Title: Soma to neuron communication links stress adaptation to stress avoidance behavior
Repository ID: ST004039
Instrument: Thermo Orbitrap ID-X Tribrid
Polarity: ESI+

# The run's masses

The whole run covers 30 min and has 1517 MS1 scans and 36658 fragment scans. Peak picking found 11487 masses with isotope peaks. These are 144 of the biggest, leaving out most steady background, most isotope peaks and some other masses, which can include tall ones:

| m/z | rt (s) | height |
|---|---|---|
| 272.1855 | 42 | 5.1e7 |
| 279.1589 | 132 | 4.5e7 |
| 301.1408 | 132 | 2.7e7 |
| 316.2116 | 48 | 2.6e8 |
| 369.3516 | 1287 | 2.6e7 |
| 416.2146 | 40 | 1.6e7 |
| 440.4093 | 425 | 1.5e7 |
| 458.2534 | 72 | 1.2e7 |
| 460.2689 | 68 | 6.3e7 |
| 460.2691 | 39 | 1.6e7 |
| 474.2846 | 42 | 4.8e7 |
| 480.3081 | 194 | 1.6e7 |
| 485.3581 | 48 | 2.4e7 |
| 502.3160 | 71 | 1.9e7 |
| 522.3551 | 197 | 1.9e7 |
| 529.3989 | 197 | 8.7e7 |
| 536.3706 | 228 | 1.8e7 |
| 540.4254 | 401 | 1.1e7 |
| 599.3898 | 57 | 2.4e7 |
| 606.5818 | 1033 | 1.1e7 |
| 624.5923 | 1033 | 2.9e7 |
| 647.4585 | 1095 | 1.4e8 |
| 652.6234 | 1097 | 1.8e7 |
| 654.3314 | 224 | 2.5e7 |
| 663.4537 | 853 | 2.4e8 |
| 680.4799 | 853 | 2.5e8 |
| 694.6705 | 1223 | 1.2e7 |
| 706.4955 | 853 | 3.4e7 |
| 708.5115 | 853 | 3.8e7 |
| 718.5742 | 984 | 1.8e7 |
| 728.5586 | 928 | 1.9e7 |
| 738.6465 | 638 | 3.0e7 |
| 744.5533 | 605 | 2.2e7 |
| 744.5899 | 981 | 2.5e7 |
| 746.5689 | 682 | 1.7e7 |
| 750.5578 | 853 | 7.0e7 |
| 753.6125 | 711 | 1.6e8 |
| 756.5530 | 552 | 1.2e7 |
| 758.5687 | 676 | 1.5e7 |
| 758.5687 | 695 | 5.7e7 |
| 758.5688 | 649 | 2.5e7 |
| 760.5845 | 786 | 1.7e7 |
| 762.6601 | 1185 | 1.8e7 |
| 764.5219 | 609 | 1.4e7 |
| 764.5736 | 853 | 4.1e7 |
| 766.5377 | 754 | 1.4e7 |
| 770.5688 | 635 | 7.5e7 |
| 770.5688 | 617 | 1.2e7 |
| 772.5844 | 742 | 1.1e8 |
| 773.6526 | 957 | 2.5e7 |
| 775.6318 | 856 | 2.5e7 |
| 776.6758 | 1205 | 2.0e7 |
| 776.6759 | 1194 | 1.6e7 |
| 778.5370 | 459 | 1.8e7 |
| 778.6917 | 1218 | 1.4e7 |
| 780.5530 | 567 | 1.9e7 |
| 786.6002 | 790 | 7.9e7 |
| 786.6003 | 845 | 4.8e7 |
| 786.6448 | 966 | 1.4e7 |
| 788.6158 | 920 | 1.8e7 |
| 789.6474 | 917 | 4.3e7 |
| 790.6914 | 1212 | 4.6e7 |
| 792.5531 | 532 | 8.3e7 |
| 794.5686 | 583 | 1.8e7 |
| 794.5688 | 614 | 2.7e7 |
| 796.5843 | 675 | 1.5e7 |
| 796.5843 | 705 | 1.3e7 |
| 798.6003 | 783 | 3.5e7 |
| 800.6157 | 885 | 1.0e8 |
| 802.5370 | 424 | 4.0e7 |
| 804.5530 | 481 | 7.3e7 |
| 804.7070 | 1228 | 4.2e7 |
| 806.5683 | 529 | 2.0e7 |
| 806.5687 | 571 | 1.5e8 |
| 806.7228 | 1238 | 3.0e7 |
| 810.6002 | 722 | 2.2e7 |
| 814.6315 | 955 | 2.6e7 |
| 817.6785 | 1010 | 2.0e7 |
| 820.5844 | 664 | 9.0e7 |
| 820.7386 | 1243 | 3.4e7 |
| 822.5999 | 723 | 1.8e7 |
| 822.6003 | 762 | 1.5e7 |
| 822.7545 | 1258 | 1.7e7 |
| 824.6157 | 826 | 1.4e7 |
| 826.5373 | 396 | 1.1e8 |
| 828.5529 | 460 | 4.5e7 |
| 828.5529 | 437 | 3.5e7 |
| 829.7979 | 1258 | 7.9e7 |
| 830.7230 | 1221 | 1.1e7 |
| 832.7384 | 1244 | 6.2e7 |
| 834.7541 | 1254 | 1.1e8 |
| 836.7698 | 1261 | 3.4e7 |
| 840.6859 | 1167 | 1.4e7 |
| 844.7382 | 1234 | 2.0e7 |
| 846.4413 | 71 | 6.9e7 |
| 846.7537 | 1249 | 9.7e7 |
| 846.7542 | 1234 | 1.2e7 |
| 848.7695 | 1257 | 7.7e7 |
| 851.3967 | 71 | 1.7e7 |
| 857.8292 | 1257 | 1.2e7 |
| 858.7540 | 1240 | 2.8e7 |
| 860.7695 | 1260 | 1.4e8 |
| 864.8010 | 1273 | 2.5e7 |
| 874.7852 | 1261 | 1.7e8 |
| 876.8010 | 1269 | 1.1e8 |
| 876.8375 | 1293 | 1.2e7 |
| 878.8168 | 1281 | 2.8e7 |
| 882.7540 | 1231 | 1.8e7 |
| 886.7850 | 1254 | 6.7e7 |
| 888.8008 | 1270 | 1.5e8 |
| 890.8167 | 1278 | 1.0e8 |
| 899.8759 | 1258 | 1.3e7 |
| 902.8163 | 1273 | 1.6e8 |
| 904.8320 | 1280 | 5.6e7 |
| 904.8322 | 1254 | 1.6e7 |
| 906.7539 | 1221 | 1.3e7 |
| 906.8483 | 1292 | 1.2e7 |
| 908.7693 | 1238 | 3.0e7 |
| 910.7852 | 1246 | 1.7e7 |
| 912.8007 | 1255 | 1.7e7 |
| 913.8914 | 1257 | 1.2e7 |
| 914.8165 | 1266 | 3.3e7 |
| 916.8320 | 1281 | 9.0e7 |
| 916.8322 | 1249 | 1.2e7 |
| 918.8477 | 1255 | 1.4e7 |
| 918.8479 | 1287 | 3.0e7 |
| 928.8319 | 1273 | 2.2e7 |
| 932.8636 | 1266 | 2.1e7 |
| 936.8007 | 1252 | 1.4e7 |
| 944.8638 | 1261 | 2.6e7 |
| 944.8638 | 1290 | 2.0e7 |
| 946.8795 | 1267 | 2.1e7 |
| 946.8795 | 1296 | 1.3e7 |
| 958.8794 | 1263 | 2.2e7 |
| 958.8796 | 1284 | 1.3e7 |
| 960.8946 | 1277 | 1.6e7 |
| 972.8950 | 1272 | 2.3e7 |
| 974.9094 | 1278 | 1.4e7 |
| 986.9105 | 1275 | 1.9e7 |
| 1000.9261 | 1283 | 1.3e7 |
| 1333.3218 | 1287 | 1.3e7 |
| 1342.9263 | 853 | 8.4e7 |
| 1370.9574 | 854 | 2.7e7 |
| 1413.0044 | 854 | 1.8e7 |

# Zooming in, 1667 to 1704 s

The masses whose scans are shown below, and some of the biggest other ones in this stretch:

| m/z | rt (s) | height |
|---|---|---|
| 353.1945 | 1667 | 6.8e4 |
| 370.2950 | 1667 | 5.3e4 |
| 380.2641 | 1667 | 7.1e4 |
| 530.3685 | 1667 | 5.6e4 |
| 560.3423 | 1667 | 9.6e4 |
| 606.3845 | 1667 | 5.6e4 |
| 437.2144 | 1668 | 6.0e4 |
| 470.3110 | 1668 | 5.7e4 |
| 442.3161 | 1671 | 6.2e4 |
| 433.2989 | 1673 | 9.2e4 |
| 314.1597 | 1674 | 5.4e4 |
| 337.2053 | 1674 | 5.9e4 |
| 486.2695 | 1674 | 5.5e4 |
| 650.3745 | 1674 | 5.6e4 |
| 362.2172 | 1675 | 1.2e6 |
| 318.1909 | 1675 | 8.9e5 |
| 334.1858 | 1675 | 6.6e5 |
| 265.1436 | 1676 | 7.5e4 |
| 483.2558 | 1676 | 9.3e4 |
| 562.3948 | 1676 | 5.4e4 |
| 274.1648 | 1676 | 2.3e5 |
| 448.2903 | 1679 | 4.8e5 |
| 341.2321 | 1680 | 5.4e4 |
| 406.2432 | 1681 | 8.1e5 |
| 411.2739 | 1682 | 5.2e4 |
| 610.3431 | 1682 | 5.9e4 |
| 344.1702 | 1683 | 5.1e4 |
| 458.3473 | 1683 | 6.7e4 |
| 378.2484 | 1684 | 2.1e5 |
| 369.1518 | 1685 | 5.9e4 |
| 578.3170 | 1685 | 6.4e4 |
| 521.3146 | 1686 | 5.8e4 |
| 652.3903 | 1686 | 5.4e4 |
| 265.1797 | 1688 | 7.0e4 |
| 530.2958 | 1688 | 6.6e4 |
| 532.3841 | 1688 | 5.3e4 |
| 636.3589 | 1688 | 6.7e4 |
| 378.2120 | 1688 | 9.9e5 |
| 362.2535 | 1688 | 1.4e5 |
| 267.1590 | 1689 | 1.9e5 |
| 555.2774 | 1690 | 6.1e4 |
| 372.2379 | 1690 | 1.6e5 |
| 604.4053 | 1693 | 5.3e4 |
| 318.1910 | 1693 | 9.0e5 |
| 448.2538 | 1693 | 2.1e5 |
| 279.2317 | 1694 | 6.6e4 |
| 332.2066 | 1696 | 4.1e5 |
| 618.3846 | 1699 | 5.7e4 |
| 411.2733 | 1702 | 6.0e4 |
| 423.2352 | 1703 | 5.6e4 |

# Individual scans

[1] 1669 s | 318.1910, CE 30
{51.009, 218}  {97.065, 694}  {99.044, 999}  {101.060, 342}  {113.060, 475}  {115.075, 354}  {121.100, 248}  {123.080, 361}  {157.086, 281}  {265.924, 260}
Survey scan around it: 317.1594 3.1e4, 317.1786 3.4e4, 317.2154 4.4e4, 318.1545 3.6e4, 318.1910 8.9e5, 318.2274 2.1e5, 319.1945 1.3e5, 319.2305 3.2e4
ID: Ion formula probably C15H28NO6+. Estimated probability 0.87.
Fragment ions:
- m/z 157.086 C8H13O3+ (C7H15NO3 lost)
- m/z 123.080 C8H11O+ (C7H17NO5 lost)
- m/z 121.100 C9H13+ (C6H15NO6 lost)
- m/z 115.075 C6H11O2+
- m/z 113.060 C6H9O2+
- m/z 101.060 C5H9O2+
- m/z 99.044 C5H7O2+
- m/z 97.065 C6H9O+

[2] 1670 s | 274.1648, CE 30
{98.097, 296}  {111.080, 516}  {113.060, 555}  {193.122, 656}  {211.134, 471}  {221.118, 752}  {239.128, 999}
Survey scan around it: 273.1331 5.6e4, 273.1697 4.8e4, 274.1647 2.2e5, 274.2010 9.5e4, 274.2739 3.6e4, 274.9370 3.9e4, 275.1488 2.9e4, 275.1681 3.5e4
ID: Composition C13H24NO5+; not identified further. Estimated probability 0.99.
Fragment ions:
- m/z 239.128 C13H19O4+ (H2O + NH3 lost)
- m/z 193.122 C12H17O2+
- m/z 113.060 C6H9O2+ (C7H15NO3 lost)
- m/z 111.080 C7H11O+ (C6H13NO4 lost)

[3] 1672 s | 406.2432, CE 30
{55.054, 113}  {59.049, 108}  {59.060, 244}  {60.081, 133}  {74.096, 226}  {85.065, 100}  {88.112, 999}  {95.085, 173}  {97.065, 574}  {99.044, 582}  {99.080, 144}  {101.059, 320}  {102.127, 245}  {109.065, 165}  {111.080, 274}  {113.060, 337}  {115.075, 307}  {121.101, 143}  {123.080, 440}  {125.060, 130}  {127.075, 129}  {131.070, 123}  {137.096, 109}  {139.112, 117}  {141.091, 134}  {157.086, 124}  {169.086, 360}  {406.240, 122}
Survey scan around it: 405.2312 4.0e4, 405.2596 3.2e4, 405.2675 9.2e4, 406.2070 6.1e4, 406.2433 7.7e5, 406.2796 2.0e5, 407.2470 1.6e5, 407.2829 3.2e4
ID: Ion formula probably C19H36NO8+. Estimated probability 0.76.
Fragment ions:
- m/z 406.240 C19H36NO8+ precursor
- m/z 169.086 C9H13O3+
- m/z 157.086 C8H13O3+
- m/z 141.091 C8H13O2+
- m/z 139.112 C9H15O+
- m/z 137.096 C9H13O+
- m/z 131.070 C6H11O3+
- m/z 127.075 C7H11O2+
- m/z 125.060 C7H9O2+
- m/z 123.080 C8H11O+
- m/z 121.101 C9H13+
- m/z 115.075 C6H11O2+
- m/z 113.060 C6H9O2+
- m/z 111.080 C7H11O+
- m/z 109.065 C7H9O+
- m/z 101.059 C5H9O2+
- m/z 99.080 C6H11O+
- m/z 99.044 C5H7O2+
- m/z 97.065 C6H9O+
- m/z 95.085 C7H11+
- m/z 85.065 C5H9O+
- m/z 59.049 C3H7O+
- m/z 55.054 C4H7+

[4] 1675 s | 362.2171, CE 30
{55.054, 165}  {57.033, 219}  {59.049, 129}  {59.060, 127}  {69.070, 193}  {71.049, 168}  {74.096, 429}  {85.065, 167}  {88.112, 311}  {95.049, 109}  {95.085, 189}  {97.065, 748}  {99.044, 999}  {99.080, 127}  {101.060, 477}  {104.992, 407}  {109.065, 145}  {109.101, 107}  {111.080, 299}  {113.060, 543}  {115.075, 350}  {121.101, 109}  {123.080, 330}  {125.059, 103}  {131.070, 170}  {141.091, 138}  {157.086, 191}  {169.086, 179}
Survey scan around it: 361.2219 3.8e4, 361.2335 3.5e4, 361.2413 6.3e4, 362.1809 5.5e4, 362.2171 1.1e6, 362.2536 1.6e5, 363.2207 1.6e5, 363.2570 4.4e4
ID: Composition C17H32NO7+; not identified further. Estimated probability 0.98.
Fragment ions:
- m/z 169.086 C9H13O3+ (C8H19NO4 lost)
- m/z 157.086 C8H13O3+
- m/z 141.091 C8H13O2+
- m/z 131.070 C6H11O3+
- m/z 125.059 C7H9O2+
- m/z 123.080 C8H11O+
- m/z 121.101 C9H13+
- m/z 115.075 C6H11O2+
- m/z 113.060 C6H9O2+
- m/z 111.080 C7H11O+
- m/z 109.101 C8H13+
- m/z 109.065 C7H9O+
- m/z 101.060 C5H9O2+
- m/z 99.080 C6H11O+
- m/z 99.044 C5H7O2+
- m/z 97.065 C6H9O+
- m/z 95.085 C7H11+
- m/z 95.049 C6H7O+
- m/z 85.065 C5H9O+
- m/z 71.049 C4H7O+
- m/z 69.070 C5H9+
- m/z 59.049 C3H7O+
- m/z 57.033 C3H5O+
- m/z 55.054 C4H7+

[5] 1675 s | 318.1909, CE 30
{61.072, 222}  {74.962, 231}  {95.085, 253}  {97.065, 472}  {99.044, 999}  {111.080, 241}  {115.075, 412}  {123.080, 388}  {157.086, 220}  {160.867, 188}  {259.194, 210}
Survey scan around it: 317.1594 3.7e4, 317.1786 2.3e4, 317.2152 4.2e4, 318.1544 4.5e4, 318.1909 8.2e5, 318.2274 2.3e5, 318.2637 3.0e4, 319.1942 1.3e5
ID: Ion formula probably C15H28NO6+. Estimated probability 0.77.
Fragment ions:
- m/z 157.086 C8H13O3+ (C7H15NO3 lost)
- m/z 123.080 C8H11O+ (C7H17NO5 lost)
- m/z 115.075 C6H11O2+
- m/z 111.080 C7H11O+
- m/z 99.044 C5H7O2+
- m/z 97.065 C6H9O+
- m/z 95.085 C7H11+

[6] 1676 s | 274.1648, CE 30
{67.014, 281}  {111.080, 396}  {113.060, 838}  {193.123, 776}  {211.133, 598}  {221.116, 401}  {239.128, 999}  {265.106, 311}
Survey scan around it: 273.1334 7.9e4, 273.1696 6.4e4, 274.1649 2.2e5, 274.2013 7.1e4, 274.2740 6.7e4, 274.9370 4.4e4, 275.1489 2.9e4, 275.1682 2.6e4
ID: Ion C13H24NO5+, likely [M+NH4]+ of C13H20O5; structure open. Estimated probability 0.97.
Fragment ions:
- m/z 239.128 C13H19O4+ (H2O + NH3 lost)
- m/z 221.116 C13H17O3+ (2 H2O + NH3 lost)
- m/z 211.133 C12H19O3+ (CH5NO2 lost)
- m/z 113.060 C6H9O2+ (C7H15NO3 lost)
- m/z 111.080 C7H11O+ (C6H13NO4 lost)

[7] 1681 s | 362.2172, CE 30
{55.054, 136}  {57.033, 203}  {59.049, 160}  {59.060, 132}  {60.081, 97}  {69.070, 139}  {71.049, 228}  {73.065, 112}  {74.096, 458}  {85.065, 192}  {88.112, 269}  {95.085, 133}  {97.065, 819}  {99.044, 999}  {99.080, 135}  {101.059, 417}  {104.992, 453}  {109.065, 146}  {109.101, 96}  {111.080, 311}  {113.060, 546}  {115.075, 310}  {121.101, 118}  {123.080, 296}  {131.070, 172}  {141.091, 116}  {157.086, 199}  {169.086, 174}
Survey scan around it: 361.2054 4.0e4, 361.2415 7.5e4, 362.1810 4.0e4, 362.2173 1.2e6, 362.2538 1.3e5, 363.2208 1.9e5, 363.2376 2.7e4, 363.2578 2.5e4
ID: Composition C17H32NO7+; not identified further. Estimated probability 0.98.
Fragment ions:
- m/z 169.086 C9H13O3+ (C8H19NO4 lost)
- m/z 157.086 C8H13O3+
- m/z 141.091 C8H13O2+
- m/z 131.070 C6H11O3+
- m/z 123.080 C8H11O+
- m/z 121.101 C9H13+
- m/z 115.075 C6H11O2+
- m/z 113.060 C6H9O2+
- m/z 111.080 C7H11O+
- m/z 109.101 C8H13+
- m/z 109.065 C7H9O+
- m/z 101.059 C5H9O2+
- m/z 99.080 C6H11O+
- m/z 99.044 C5H7O2+
- m/z 97.065 C6H9O+
- m/z 95.085 C7H11+
- m/z 85.065 C5H9O+
- m/z 73.065 C4H9O+
- m/z 71.049 C4H7O+
- m/z 69.070 C5H9+
- m/z 59.049 C3H7O+
- m/z 57.033 C3H5O+
- m/z 55.054 C4H7+

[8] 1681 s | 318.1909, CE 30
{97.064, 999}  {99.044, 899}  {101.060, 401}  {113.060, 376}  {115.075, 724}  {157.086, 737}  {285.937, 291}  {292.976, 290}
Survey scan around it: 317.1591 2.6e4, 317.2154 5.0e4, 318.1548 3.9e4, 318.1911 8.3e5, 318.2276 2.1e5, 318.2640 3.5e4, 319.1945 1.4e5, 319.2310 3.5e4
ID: Ion C15H28NO6+, likely [M+NH4]+ of C15H24O6; structure open. Estimated probability 0.90.
Fragment ions:
- m/z 157.086 C8H13O3+ (C7H15NO3 lost)
- m/z 115.075 C6H11O2+
- m/z 113.060 C6H9O2+
- m/z 101.060 C5H9O2+
- m/z 99.044 C5H7O2+
- m/z 97.064 C6H9O+

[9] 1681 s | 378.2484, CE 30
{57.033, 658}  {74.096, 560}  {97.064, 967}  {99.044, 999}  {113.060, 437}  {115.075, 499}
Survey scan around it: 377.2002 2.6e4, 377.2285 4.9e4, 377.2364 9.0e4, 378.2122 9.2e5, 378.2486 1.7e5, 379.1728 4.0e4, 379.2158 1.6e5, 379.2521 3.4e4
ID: Composition C18H36NO7+; not identified further. Estimated probability 0.90.
Fragment ions:
- m/z 115.075 C6H11O2+
- m/z 113.060 C6H9O2+
- m/z 99.044 C5H7O2+
- m/z 97.064 C6H9O+
- m/z 57.033 C3H5O+

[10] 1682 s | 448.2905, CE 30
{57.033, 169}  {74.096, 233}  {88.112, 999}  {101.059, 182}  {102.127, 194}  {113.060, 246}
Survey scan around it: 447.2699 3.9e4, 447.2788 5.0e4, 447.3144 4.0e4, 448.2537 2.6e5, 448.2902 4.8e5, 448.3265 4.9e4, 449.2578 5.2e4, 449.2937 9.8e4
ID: Precursor ion composition C22H42NO8+; no structure assigned.
Fragment ions:
- m/z 113.060 C6H9O2+
- m/z 101.059 C5H9O2+
- m/z 57.033 C3H5O+

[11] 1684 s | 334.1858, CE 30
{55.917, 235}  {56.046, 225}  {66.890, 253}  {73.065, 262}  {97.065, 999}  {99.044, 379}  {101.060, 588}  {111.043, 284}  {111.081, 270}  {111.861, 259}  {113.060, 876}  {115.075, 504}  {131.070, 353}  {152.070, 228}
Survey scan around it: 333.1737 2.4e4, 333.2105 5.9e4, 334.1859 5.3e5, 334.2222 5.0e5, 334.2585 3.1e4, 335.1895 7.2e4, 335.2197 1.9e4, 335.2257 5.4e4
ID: Composition C15H28NO7+; not identified further. Estimated probability 0.97.
Fragment ions:
- m/z 152.070 C8H10NO2+
- m/z 131.070 C6H11O3+
- m/z 115.075 C6H11O2+
- m/z 113.060 C6H9O2+
- m/z 111.081 C7H11O+
- m/z 111.043 C6H7O2+
- m/z 101.060 C5H9O2+
- m/z 99.044 C5H7O2+
- m/z 97.065 C6H9O+
- m/z 73.065 C4H9O+

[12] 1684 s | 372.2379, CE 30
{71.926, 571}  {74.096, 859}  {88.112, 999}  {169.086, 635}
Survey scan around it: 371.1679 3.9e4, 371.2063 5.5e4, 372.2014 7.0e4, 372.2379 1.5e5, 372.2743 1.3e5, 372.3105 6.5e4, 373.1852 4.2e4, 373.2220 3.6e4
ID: Composition C19H34NO6+; not identified further. Estimated probability 0.90.
Fragment ions:
- m/z 169.086 C9H13O3+
- m/z 88.112 C5H14N+
- m/z 74.096 C4H12N+

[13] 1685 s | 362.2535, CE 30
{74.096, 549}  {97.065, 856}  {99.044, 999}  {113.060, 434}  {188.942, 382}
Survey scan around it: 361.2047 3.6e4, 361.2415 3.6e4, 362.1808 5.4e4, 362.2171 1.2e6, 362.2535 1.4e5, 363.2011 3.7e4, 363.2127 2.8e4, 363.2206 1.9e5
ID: Composition C18H36NO6+; not identified further. Estimated probability 0.90.
Fragment ions:
- m/z 113.060 C6H9O2+
- m/z 99.044 C5H7O2+
- m/z 97.065 C6H9O+
- m/z 74.096 C4H12N+

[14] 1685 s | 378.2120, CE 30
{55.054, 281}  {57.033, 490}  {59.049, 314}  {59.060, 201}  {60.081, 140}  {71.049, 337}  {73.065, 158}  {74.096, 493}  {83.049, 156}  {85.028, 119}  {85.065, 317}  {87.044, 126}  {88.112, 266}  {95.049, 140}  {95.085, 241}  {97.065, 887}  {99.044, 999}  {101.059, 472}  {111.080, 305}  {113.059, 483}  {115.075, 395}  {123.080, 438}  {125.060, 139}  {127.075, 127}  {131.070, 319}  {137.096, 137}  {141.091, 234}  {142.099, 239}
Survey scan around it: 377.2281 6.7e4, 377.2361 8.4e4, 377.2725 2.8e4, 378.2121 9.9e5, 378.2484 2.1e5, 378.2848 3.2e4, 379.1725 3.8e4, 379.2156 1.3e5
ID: Composition C17H32NO8+; not identified further. Estimated probability 0.91.
Fragment ions:
- m/z 141.091 C8H13O2+
- m/z 137.096 C9H13O+
- m/z 131.070 C6H11O3+
- m/z 127.075 C7H11O2+
- m/z 125.060 C7H9O2+
- m/z 123.080 C8H11O+
- m/z 115.075 C6H11O2+
- m/z 113.059 C6H9O2+
- m/z 111.080 C7H11O+
- m/z 101.059 C5H9O2+
- m/z 99.044 C5H7O2+
- m/z 97.065 C6H9O+
- m/z 95.085 C7H11+
- m/z 95.049 C6H7O+
- m/z 87.044 C4H7O2+
- m/z 85.065 C5H9O+
- m/z 85.028 C4H5O2+
- m/z 83.049 C5H7O+
- m/z 73.065 C4H9O+
- m/z 71.049 C4H7O+
- m/z 59.049 C3H7O+
- m/z 57.033 C3H5O+
- m/z 55.054 C4H7+

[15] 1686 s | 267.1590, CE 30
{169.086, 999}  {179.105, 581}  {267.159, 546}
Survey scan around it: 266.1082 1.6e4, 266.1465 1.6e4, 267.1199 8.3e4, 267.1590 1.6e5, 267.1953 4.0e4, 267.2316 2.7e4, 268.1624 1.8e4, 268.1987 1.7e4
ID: Composition C15H23O4+; not identified further. Estimated probability 0.98.
Fragment ions:
- m/z 267.159 C15H23O4+ precursor
- m/z 169.086 C9H13O3+ (C6H10O lost)

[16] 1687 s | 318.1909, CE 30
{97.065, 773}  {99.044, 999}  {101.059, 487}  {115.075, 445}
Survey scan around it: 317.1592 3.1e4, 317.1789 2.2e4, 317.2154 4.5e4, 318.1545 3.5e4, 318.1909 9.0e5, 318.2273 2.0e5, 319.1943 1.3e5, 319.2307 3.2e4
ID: Composition C15H28NO6+; not identified further. Estimated probability 0.95.
Fragment ions:
- m/z 115.075 C6H11O2+
- m/z 101.059 C5H9O2+
- m/z 99.044 C5H7O2+
- m/z 97.065 C6H9O+

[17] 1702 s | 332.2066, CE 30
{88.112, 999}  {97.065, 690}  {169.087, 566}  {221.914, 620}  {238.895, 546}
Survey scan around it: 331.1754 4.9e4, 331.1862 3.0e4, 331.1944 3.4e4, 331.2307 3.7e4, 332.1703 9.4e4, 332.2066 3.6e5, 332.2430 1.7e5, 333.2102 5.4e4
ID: Composition C16H30NO6+; not identified further. A better scan would help confirm this.

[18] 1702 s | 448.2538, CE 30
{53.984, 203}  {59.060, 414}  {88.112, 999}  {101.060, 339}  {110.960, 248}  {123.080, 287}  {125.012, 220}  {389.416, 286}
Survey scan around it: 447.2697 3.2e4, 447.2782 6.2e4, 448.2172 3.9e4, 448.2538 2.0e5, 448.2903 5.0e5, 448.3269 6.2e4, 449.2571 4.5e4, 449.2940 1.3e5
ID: Small ions: 123.080 C8H11O+, 101.060 C5H9O2+, 88.112 C5H14N+, 59.060 C2H7N2+. No formula scored well. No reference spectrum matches. The spectrum may be mixed.

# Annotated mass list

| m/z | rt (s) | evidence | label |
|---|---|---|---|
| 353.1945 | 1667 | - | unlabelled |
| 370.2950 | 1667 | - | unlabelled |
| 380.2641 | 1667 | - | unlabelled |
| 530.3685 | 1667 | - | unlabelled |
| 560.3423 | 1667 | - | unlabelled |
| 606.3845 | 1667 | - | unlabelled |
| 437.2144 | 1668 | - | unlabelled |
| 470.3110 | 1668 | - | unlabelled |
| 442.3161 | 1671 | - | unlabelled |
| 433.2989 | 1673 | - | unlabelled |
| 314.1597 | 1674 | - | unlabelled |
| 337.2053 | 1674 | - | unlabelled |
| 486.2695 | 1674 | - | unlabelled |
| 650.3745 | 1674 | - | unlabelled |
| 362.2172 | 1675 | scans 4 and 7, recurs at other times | C17H32NO7+ (perhaps background, or a peak's tail) |
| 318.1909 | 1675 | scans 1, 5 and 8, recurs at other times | probably C15H24O6 [M+NH4]+ (perhaps background, or a peak's tail) |
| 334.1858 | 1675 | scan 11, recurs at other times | C15H28NO7+ (perhaps background, or a peak's tail) |
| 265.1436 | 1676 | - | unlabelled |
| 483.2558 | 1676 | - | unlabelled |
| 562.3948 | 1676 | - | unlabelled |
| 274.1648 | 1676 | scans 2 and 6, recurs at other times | probably C13H20O5 [M+NH4]+ (perhaps background, or a peak's tail) |
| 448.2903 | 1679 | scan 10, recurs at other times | C22H42NO8+ (perhaps background, or a peak's tail) |
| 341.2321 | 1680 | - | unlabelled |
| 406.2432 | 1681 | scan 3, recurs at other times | tentatively C19H36NO8+ (perhaps background, or a peak's tail) |
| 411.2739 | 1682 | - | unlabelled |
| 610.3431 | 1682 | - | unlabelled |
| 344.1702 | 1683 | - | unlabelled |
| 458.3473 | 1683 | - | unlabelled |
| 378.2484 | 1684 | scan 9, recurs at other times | C18H36NO7+ (perhaps background, or a peak's tail) |
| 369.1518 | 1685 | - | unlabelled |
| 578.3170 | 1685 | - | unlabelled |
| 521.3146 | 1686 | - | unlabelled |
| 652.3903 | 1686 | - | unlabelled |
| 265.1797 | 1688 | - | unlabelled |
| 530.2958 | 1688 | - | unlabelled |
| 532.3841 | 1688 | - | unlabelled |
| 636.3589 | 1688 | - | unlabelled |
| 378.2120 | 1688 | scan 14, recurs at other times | C17H32NO8+ (perhaps background, or a peak's tail) |
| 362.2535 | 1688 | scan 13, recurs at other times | C18H36NO6+ (perhaps background, or a peak's tail) |
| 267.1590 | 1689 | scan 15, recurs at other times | C15H23O4+ (perhaps background, or a peak's tail) |
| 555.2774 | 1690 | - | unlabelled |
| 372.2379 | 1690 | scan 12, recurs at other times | C19H34NO6+ (perhaps background, or a peak's tail) |
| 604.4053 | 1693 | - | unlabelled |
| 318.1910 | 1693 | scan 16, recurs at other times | C15H28NO6+ (perhaps background, or a peak's tail) |
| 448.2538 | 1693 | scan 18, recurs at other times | unlabelled (perhaps background, or a peak's tail) |
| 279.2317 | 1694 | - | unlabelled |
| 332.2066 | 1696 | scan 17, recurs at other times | probably C16H30NO6+ (perhaps background, or a peak's tail) |
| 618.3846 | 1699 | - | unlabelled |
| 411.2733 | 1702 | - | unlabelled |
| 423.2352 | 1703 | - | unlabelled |